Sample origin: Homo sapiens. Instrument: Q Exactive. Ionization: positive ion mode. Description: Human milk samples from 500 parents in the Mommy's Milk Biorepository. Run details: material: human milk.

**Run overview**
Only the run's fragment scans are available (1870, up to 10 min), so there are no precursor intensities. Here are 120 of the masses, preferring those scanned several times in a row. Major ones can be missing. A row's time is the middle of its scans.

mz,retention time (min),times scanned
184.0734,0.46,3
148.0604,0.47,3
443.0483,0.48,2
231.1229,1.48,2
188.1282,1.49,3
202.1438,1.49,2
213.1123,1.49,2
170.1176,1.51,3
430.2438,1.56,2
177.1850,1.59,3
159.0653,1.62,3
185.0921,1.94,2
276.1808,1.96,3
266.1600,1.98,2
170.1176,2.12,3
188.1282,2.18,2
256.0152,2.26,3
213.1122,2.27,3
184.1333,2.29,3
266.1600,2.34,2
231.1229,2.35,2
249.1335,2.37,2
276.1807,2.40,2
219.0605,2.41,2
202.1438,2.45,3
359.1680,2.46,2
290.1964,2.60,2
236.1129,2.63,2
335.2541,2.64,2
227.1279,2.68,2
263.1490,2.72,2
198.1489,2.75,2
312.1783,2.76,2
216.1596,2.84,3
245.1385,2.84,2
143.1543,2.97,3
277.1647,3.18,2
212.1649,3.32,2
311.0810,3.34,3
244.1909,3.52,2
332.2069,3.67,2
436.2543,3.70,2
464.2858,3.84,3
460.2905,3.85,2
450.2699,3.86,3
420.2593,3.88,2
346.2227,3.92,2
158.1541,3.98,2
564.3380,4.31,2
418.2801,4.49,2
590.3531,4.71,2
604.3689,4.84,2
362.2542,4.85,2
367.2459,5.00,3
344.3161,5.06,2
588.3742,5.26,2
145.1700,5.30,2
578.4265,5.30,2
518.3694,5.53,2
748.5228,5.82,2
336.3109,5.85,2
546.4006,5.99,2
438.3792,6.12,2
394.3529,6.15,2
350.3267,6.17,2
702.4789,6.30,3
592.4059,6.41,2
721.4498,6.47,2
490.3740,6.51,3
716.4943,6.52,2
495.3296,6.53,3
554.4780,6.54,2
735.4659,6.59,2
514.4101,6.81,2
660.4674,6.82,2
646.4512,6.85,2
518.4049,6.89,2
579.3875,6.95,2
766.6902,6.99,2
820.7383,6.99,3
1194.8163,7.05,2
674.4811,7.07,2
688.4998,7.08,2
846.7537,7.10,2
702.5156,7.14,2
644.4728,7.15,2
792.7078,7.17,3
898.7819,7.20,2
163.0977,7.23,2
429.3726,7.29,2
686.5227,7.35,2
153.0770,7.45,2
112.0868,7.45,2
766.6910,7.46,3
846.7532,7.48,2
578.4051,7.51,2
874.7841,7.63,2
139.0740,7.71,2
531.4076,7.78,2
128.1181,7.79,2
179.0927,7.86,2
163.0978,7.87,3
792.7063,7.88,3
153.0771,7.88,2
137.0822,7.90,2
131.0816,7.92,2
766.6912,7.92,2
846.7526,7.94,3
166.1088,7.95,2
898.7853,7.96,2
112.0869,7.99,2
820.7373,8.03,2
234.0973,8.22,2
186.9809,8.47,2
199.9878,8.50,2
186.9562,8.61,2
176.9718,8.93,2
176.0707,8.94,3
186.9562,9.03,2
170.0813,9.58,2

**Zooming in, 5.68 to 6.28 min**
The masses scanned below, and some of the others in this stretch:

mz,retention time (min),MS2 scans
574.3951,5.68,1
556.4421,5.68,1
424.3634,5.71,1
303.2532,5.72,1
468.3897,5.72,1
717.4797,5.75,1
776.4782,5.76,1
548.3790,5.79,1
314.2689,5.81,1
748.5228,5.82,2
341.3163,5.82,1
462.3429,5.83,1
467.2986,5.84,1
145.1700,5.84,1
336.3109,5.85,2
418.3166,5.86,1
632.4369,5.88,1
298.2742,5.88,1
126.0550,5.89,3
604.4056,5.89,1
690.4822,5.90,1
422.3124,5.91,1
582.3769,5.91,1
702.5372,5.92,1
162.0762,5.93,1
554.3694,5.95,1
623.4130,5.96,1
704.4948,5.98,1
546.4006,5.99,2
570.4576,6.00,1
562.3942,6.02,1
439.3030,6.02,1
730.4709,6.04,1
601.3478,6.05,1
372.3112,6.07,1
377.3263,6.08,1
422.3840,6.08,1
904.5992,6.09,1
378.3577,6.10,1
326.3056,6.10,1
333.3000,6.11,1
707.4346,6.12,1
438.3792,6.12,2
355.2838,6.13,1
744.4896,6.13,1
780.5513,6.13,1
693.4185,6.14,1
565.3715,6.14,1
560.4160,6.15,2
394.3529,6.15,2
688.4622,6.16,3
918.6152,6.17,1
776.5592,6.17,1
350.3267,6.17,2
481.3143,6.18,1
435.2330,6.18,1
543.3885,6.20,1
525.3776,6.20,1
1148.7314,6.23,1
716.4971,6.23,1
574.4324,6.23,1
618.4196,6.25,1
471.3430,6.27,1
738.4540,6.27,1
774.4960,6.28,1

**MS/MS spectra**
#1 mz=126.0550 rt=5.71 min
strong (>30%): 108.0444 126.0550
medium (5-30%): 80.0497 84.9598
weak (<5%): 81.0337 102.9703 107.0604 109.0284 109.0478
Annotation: Ion formula C6H8NO2+; adduct and structure open. Class: Phenols.
Peaks: 80.0497 = C5H6N+ (loss of CH2O2); 81.0337 = C5H5O+ (loss of CH3NO); 108.0444 = C6H6NO+ (loss of H2O); 126.0550 = C6H8NO2+ precursor

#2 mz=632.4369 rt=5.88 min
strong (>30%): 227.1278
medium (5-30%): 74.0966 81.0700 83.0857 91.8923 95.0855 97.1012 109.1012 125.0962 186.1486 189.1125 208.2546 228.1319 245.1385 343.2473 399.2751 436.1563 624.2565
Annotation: Tentative composition C33H62NO10+. This spectrum alone may not be enough to confirm it.
Peaks: 81.0700 = C6H9+; 83.0857 = C6H11+; 95.0855 = C7H11+; 97.1012 = C7H13+; 109.1012 = C8H13+; 125.0962 = C8H13O+; 186.1486 = C10H20NO2+; 189.1125 = C9H17O4+; 227.1278 = C12H19O4+; 245.1385 = C12H21O5+; 343.2473 = C19H35O5+; 399.2751 = C22H39O6+
Possible structures for C33H58O10 [M+NH4]+ (probability): CCCCCCCCCc1ccc(OCCOCCOCCOCCOCCOCCOCCOCCOC(C)=O)cc1, p=0.44; CCCCCCCCCc1ccc(OCCOCCOCCOCCOCCOCCOCCOCCOCC=O)cc1, p=0.04; something else, p=0.52

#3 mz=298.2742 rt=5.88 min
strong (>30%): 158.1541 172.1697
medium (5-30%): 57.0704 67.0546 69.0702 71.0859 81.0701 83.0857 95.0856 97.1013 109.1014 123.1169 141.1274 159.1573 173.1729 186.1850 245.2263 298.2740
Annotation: Ion formula C18H36NO2+; adduct and structure open.
Peaks: 57.0704 = C4H9+; 67.0546 = C5H7+; 69.0702 = C5H9+; 71.0859 = C5H11+; 81.0701 = C6H9+; 83.0857 = C6H11+; 95.0856 = C7H11+; 97.1013 = C7H13+; 109.1014 = C8H13+; 123.1169 = C9H15+; 141.1274 = C9H17O+; 158.1541 = C9H20NO+; 172.1697 = C10H22NO+; 186.1850 = C11H24NO+; 245.2263 = C18H29+ (loss of 2 H2O + NH3); 298.2740 = C18H36NO2+ precursor

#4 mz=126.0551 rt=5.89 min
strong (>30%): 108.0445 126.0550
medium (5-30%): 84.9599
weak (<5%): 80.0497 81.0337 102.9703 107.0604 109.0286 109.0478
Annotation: Ion C6H8NO2+, likely [M+H]+ of C6H7NO2; structure open.
Peaks: 80.0497 = C5H6N+ (loss of CH2O2); 81.0337 = C5H5O+ (loss of CH3NO); 108.0445 = C6H6NO+ (loss of H2O); 126.0550 = C6H8NO2+ precursor
Possible structures for C6H7NO2 [M+H]+ (probability): 4-aminobenzene-1,3-diol, Nc1ccc(O)cc1O, p=0.11; 4-Aminocatechol, Nc1ccc(O)c(O)c1, p=0.11; 3-aminobenzene-1,2-diol, Nc1cccc(O)c1O, p=0.07; 2-aminobenzene-1,3-diol, Nc1c(O)cccc1O, p=0.05; aminohydroquinone, Nc1cc(O)ccc1O, p=0.04; something else, p=0.62

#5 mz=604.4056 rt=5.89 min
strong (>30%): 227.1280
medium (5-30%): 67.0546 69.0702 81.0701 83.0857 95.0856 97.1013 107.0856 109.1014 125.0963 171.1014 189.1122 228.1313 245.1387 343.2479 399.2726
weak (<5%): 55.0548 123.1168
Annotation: Tentative composition C31H58NO10+.
Peaks: 67.0546 = C5H7+; 69.0702 = C5H9+; 81.0701 = C6H9+; 83.0857 = C6H11+; 95.0856 = C7H11+; 97.1013 = C7H13+; 107.0856 = C8H11+; 109.1014 = C8H13+; 123.1168 = C9H15+; 125.0963 = C8H13O+; 171.1014 = C9H15O3+; 189.1122 = C9H17O4+; 227.1280 = C12H19O4+; 245.1387 = C12H21O5+; 343.2479 = C19H35O5+

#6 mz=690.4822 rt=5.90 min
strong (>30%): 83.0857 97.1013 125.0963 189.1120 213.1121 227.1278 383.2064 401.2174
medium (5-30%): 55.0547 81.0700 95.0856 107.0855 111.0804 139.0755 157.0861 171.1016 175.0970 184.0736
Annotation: Fragments with one fitting formula: 171.1016 C9H15O3+, 157.0861 C8H13O3+, 139.0755 C8H11O2+, 125.0963 C8H13O+, 111.0804 C7H11O+, 107.0855 C8H11+, 97.1013 C7H13+, 95.0856 C7H11+, 83.0857 C6H11+, 81.0700 C6H9+, 55.0547 C4H7+.

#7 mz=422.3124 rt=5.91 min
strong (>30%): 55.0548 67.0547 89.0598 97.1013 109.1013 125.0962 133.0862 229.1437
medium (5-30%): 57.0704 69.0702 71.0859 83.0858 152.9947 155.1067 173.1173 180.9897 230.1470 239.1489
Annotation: Candidate ion formulas, none certain: C21H44NO7+, score 0.28. Fragments with one fitting formula: 173.1173 C9H17O3+, 155.1067 C9H15O2+, 133.0862 C6H13O3+, 125.0962 C8H13O+, 109.1013 C8H13+, 97.1013 C7H13+, 89.0598 C4H9O2+, 83.0858 C6H11+, 71.0859 C5H11+, 69.0702 C5H9+, 67.0547 C5H7+, 57.0704 C4H9+, 55.0548 C4H7+.

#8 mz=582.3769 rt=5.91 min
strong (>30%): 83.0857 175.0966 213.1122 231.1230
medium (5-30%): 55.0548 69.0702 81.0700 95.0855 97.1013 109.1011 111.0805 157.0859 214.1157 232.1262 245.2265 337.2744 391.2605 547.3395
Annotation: Candidate ion formulas, none certain: C28H57NO9P+, score 0.65; C33H51F3NO4+, score 0.16. Top candidate: [M+H]+ of C28H56NO9P. Under C28H57NO9P+: assigned product ions: 547.3395 C28H52O8P+, 391.2605 C20H40O5P+, 337.2744 C21H37O3+, 245.2265 C18H29+, 231.1230 C11H19O5+, 213.1122 C11H17O4+, 175.0966 C8H15O4+, 157.0859 C8H13O3+, 111.0805 C7H11O+, 109.1011 C8H13+, 97.1013 C7H13+, 95.0855 C7H11+, 83.0857 C6H11+, 81.0700 C6H9+, 69.0702 C5H9+, 55.0548 C4H7+. Mass differences fit H2O + NH3 to 547.3395.

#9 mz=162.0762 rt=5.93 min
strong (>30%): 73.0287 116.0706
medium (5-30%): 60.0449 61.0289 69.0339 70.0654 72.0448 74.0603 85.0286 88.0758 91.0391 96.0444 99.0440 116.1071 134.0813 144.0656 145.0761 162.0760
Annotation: Ion formula C6H12NO4+; adduct and structure open.
Peaks: 60.0449 = C2H6NO+; 61.0289 = C2H5O2+; 69.0339 = C4H5O+ (loss of C2H7NO3); 70.0654 = C4H8N+ (loss of C2H4O4); 72.0448 = C3H6NO+ (loss of C3H6O3); 73.0287 = C3H5O2+ (loss of C3H7NO2); 74.0603 = C3H8NO+ (loss of C3H4O3); 85.0286 = C4H5O2+ (loss of C2H7NO2); 88.0758 = C4H10NO+ (loss of C2H2O3); 91.0391 = C3H7O3+ (loss of C3H5NO); 96.0444 = C5H6NO+; 99.0440 = C5H7O2+ (loss of CH5NO2); 116.0706 = C5H10NO2+ (loss of CH2O2); 134.0813 = C5H12NO3+ (loss of CO); 144.0656 = C6H10NO3+ (loss of H2O); 162.0760 = C6H12NO4+ precursor

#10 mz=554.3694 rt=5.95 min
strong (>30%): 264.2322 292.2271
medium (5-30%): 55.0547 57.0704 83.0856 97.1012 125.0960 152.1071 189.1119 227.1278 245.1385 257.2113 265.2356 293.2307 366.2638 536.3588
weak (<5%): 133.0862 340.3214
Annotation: Tentative composition C30H52NO8+.
Peaks: 55.0547 = C4H7+; 57.0704 = C4H9+; 83.0856 = C6H11+; 97.1012 = C7H13+; 125.0960 = C8H13O+; 152.1071 = C9H14NO+; 189.1119 = C9H17O4+; 227.1278 = C12H19O4+; 245.1385 = C12H21O5+; 257.2113 = C15H29O3+; 264.2322 = C17H30NO+; 292.2271 = C18H30NO2+; 340.3214 = C21H42NO2+; 366.2638 = C21H36NO4+; 536.3588 = C30H50NO7+ (loss of H2O)

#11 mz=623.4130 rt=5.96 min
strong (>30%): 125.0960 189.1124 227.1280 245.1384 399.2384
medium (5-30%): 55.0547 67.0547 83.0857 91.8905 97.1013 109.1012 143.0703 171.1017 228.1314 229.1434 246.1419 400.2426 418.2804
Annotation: Fragments with one fitting formula: 171.1017 C9H15O3+, 143.0703 C7H11O3+, 125.0960 C8H13O+, 109.1012 C8H13+, 97.1013 C7H13+, 83.0857 C6H11+, 67.0547 C5H7+, 55.0547 C4H7+.

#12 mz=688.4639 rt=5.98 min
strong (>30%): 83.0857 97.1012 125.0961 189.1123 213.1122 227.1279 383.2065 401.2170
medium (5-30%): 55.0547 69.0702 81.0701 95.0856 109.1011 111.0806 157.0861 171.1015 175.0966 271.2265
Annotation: Candidate ion formulas, none certain: C36H66NO11+, score 0.75. Top candidate: [M+NH4]+ of C36H62O11. Under C36H66NO11+: peaks explained: 401.2170 C20H33O8+, 383.2065 C20H31O7+, 271.2265 C16H31O3+, 227.1279 C12H19O4+, 213.1122 C11H17O4+, 189.1123 C9H17O4+, 175.0966 C8H15O4+, 171.1015 C9H15O3+, 157.0861 C8H13O3+, 125.0961 C8H13O+, 111.0806 C7H11O+, 109.1011 C8H13+, 97.1012 C7H13+, 95.0856 C7H11+, 83.0857 C6H11+, 81.0701 C6H9+, 69.0702 C5H9+, 55.0547 C4H7+.

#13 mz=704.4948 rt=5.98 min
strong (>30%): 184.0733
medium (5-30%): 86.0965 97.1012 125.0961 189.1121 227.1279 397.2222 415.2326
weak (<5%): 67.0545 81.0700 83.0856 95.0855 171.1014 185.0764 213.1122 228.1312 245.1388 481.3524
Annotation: Fragments with one fitting formula: 125.0961 C8H13O+, 97.1012 C7H13+, 86.0965 C5H12N+.

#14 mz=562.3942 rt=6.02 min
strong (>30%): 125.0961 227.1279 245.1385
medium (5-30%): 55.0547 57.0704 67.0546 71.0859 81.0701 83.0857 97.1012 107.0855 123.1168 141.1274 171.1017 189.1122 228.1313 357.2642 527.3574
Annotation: Candidate ion formulas, none certain: C29H56NO9+, score 0.46. Fragments with one fitting formula: 171.1017 C9H15O3+, 141.1274 C9H17O+, 125.0961 C8H13O+, 123.1168 C9H15+, 107.0855 C8H11+, 97.1012 C7H13+, 83.0857 C6H11+, 81.0701 C6H9+, 71.0859 C5H11+, 67.0546 C5H7+, 57.0704 C4H9+, 55.0547 C4H7+.

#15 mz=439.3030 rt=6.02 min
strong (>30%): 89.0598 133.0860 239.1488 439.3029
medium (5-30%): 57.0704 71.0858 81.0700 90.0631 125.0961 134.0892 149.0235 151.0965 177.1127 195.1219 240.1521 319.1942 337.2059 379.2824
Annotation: Tentative composition C23H44NaO6+.
Peaks: 57.0704 = C4H9+; 71.0858 = C5H11+; 81.0700 = C6H9+; 125.0961 = C8H13O+; 151.0965 = C6H15O4+; 195.1219 = C8H19O5+; 239.1488 = C10H23O6+; 379.2824 = C21H40NaO4+ (loss of C2H4O2); 439.3029 = C23H44NaO6+ precursor

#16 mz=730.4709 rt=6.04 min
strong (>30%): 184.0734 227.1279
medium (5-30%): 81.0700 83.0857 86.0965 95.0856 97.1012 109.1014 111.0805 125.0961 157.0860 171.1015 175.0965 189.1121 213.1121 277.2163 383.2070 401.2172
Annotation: Fragments with one fitting formula: 171.1015 C9H15O3+, 157.0860 C8H13O3+, 125.0961 C8H13O+, 111.0805 C7H11O+, 109.1014 C8H13+, 97.1012 C7H13+, 95.0856 C7H11+, 86.0965 C5H12N+, 83.0857 C6H11+, 81.0700 C6H9+.

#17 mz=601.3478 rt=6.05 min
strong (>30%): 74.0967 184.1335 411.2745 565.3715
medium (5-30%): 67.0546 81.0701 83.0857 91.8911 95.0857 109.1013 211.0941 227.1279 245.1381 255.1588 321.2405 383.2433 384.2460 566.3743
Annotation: Mass differences fit HCl to 565.3715. Fragments with one fitting formula: 109.1013 C8H13+, 95.0857 C7H11+, 83.0857 C6H11+, 81.0701 C6H9+, 74.0967 C4H12N+, 67.0546 C5H7+.

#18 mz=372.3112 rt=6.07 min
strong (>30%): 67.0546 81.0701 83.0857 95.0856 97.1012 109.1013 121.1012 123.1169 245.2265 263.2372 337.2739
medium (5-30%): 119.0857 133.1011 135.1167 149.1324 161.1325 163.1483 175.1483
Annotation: Ion formula C21H42NO4+; adduct and structure open.
Peaks: 67.0546 = C5H7+; 81.0701 = C6H9+; 83.0857 = C6H11+; 95.0856 = C7H11+; 97.1012 = C7H13+; 109.1013 = C8H13+; 119.0857 = C9H11+; 121.1012 = C9H13+; 123.1169 = C9H15+; 133.1011 = C10H13+; 135.1167 = C10H15+; 149.1324 = C11H17+; 161.1325 = C12H17+; 163.1483 = C12H19+; 175.1483 = C13H19+; 245.2265 = C18H29+; 263.2372 = C18H31O+; 337.2739 = C21H37O3+ (loss of H2O + NH3)

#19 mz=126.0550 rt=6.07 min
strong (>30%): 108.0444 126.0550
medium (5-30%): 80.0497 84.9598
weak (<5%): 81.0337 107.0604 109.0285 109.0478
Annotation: Ion C6H8NO2+, likely [M+H]+ of C6H7NO2; structure open.
Peaks: 80.0497 = C5H6N+ (loss of CH2O2); 81.0337 = C5H5O+ (loss of CH3NO); 108.0444 = C6H6NO+ (loss of H2O); 126.0550 = C6H8NO2+ precursor
Possible structures for C6H7NO2 [M+H]+ (probability): 4-aminobenzene-1,3-diol, Nc1ccc(O)cc1O, p=0.11; 4-Aminocatechol, Nc1ccc(O)c(O)c1, p=0.11; 3-aminobenzene-1,2-diol, Nc1cccc(O)c1O, p=0.07; 2-aminobenzene-1,3-diol, Nc1c(O)cccc1O, p=0.05; aminohydroquinone, Nc1cc(O)ccc1O, p=0.04; something else, p=0.62

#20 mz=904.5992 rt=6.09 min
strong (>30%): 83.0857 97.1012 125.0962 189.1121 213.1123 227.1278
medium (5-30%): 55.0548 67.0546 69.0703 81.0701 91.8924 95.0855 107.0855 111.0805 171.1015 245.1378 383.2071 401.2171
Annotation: Fragments with one fitting formula: 171.1015 C9H15O3+, 125.0962 C8H13O+, 111.0805 C7H11O+, 107.0855 C8H11+, 97.1012 C7H13+, 95.0855 C7H11+, 83.0857 C6H11+, 81.0701 C6H9+, 69.0703 C5H9+, 67.0546 C5H7+, 55.0548 C4H7+.

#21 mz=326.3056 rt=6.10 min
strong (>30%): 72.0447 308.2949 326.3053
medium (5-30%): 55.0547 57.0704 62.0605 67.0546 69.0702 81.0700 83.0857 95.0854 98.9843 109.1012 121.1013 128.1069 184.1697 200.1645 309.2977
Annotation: Ion C20H40NO2+, likely [M+H]+ of C20H39NO2; structure open.
Peaks: 55.0547 = C4H7+; 57.0704 = C4H9+; 62.0605 = C2H8NO+; 67.0546 = C5H7+; 69.0702 = C5H9+; 72.0447 = C3H6NO+; 81.0700 = C6H9+; 83.0857 = C6H11+; 95.0854 = C7H11+; 109.1012 = C8H13+; 121.1013 = C9H13+; 128.1069 = C7H14NO+; 184.1697 = C11H22NO+; 200.1645 = C11H22NO2+; 308.2949 = C20H38NO+ (loss of H2O); 326.3053 = C20H40NO2+ precursor

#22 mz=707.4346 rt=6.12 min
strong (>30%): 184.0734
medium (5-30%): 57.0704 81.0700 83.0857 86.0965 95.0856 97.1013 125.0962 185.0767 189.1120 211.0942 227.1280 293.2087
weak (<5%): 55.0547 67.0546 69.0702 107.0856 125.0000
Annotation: Fragments with one fitting formula: 125.0962 C8H13O+, 97.1013 C7H13+, 95.0856 C7H11+, 86.0965 C5H12N+, 83.0857 C6H11+, 81.0700 C6H9+, 57.0704 C4H9+.

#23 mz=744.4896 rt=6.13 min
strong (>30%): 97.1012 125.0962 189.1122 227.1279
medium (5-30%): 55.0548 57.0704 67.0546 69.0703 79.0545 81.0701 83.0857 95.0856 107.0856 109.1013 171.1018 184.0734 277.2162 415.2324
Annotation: Tentative composition C39H70NO12+.
Peaks: 55.0548 = C4H7+; 57.0704 = C4H9+; 67.0546 = C5H7+; 69.0703 = C5H9+; 79.0545 = C6H7+; 81.0701 = C6H9+; 83.0857 = C6H11+; 95.0856 = C7H11+; 97.1012 = C7H13+; 107.0856 = C8H11+; 109.1013 = C8H13+; 125.0962 = C8H13O+; 171.1018 = C9H15O3+; 189.1122 = C9H17O4+; 227.1279 = C12H19O4+; 277.2162 = C18H29O2+; 415.2324 = C21H35O8+

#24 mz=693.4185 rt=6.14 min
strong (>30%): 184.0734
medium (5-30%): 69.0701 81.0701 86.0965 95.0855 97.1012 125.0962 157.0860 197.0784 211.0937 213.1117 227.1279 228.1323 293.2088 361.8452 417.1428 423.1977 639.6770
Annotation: Fragments with one fitting formula: 157.0860 C8H13O3+, 125.0962 C8H13O+, 97.1012 C7H13+, 95.0855 C7H11+, 86.0965 C5H12N+, 81.0701 C6H9+, 69.0701 C5H9+.

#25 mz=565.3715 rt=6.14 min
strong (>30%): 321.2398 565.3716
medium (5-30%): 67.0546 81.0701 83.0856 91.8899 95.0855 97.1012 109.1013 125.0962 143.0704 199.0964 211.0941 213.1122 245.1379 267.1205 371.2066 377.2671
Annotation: Ion C30H54NaO8+, likely [M+Na]+ of C30H54O8; structure open. Another ion of the same compound would help confirm this.
Peaks: 67.0546 = C5H7+; 81.0701 = C6H9+; 83.0856 = C6H11+; 95.0855 = C7H11+; 97.1012 = C7H13+; 109.1013 = C8H13+; 125.0962 = C8H13O+; 143.0704 = C7H11O3+; 199.0964 = C10H15O4+; 211.0941 = C9H16NaO4+; 213.1122 = C11H17O4+; 245.1379 = C12H21O5+; 267.1205 = C12H20NaO5+; 321.2398 = C18H34NaO3+; 371.2066 = C19H31O7+; 377.2671 = C21H38NaO4+; 565.3716 = C30H54NaO8+ precursor

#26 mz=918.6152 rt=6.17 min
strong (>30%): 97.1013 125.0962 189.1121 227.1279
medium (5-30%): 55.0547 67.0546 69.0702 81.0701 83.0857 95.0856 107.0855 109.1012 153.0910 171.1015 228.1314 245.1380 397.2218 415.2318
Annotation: Fragments with one fitting formula: 171.1015 C9H15O3+, 125.0962 C8H13O+, 109.1012 C8H13+, 107.0855 C8H11+, 97.1013 C7H13+, 95.0856 C7H11+, 83.0857 C6H11+, 81.0701 C6H9+, 69.0702 C5H9+, 67.0546 C5H7+, 55.0547 C4H7+.

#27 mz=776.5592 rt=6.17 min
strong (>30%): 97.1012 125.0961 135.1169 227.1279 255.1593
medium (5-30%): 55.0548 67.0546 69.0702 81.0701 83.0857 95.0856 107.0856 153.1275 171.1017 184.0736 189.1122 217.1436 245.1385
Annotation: Fragments with one fitting formula: 171.1017 C9H15O3+, 153.1275 C10H17O+, 135.1169 C10H15+, 125.0961 C8H13O+, 107.0856 C8H11+, 97.1012 C7H13+, 95.0856 C7H11+, 83.0857 C6H11+, 81.0701 C6H9+, 69.0702 C5H9+, 67.0546 C5H7+, 55.0548 C4H7+.

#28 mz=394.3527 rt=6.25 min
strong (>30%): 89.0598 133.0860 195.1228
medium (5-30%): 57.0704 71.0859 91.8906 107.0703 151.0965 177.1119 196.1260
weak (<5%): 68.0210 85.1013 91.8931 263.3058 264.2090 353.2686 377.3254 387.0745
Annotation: Ion C21H48NO5+, likely [M+NH4]+ of C21H44O5; structure open.
Peaks: 57.0704 = C4H9+; 71.0859 = C5H11+; 85.1013 = C6H13+; 107.0703 = C4H11O3+; 151.0965 = C6H15O4+; 195.1228 = C8H19O5+; 377.3254 = C21H45O5+ (loss of NH3)
Possible structures for C21H44O5 [M+NH4]+ (probability): 2-[2-[2-(2-tridecoxyethoxy)ethoxy]ethoxy]ethanol, CCCCCCCCCCCCCOCCOCCOCCOCCO, p=0.13; 2-[2-[2-(2-tridecan-7-yloxyethoxy)ethoxy]ethoxy]ethanol, CCCCCCC(CCCCCC)OCCOCCOCCOCCO, p=0.06; CCCCCCCCCCCC(C)OCCOCCOCCOCCO (in silico), p=0.04; something else, p=0.77

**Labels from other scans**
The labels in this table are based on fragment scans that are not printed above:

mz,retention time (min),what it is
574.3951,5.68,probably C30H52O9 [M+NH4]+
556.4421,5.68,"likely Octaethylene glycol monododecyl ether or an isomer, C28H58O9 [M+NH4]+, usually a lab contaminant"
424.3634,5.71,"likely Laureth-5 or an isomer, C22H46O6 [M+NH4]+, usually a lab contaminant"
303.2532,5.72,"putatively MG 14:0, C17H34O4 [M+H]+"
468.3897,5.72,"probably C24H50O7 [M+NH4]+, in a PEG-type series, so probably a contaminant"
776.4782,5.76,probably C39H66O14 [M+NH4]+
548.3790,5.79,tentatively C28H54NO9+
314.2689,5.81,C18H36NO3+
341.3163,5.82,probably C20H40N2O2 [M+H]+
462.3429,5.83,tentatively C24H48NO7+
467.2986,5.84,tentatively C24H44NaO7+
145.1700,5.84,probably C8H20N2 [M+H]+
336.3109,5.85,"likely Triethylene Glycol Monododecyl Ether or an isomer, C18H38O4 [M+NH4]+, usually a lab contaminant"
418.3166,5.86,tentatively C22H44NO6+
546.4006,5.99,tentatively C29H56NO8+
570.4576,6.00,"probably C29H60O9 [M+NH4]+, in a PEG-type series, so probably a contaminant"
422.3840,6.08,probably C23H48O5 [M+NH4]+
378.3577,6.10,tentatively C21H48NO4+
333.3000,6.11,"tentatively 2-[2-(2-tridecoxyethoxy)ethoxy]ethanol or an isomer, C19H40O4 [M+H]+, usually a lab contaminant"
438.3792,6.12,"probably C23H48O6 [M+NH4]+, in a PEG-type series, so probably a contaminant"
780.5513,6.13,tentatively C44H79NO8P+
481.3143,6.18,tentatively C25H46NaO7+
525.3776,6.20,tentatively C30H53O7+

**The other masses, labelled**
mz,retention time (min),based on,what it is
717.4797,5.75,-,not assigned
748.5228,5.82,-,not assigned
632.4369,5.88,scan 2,tentatively C33H62NO10+
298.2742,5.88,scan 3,C18H36NO2+
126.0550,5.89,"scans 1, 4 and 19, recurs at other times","probably C6H7NO2 [M+H]+ (perhaps background, or a peak's tail)"
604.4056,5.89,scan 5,tentatively C31H58NO10+
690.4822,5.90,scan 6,not assigned
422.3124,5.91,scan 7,not assigned
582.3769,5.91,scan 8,not assigned
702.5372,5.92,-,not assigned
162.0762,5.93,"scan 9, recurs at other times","C6H12NO4+ (perhaps background, or a peak's tail)"
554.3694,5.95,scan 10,tentatively C30H52NO8+
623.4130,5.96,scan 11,not assigned
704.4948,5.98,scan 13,not assigned
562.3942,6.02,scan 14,not assigned
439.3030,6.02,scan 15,tentatively C23H44NaO6+
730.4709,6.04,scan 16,not assigned
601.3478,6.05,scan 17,not assigned
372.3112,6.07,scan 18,C21H42NO4+
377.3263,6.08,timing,"probably [M+H]+ of the molecule that gives 394.3529 (C21H44O5), in a PEG-type series, so probably a contaminant"
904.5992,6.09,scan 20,not assigned
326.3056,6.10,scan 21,probably C20H39NO2 [M+H]+
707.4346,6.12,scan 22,not assigned
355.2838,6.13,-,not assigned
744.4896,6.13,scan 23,tentatively C39H70NO12+
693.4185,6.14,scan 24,not assigned
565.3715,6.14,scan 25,probably C30H54O8 [M+Na]+
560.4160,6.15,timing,probably [M+NH4]+ of the molecule that gives 565.3715 (C30H54O8)
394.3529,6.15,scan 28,"probably C21H44O5 [M+NH4]+, in a PEG-type series, so probably a contaminant"
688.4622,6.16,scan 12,not assigned
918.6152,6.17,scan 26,not assigned
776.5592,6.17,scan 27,not assigned
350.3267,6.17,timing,"probably [M+NH4]+ of the molecule that gives 333.3000 (tentatively 2-[2-(2-tridecoxyethoxy)ethoxy]ethanol or an isomer), usually a lab contaminant"
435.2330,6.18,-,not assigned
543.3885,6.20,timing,probably [M+H]+ of the molecule that gives 565.3715 (C30H54O8)
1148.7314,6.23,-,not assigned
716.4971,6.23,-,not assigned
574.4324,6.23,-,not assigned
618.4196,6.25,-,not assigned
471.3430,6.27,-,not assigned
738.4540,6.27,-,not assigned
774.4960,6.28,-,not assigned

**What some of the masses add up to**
- At 6.11 min, 2 masses probably come from one molecule, tentatively 2-[2-(2-tridecoxyethoxy)ethoxy]ethanol or an isomer (C19H40O4), usually a lab contaminant: 333.3000 [M+H]+ and 350.3267 [M+NH4]+.
- At 6.14 min, 3 masses probably come from one molecule, C30H54O8: 565.3715 [M+Na]+, 543.3885 [M+H]+ and 560.4160 [M+NH4]+.
- At 6.15 min, 2 masses probably come from one molecule, C21H44O5, in a PEG-type series, so probably a contaminant: 394.3529 [M+NH4]+ and 377.3263 [M+H]+.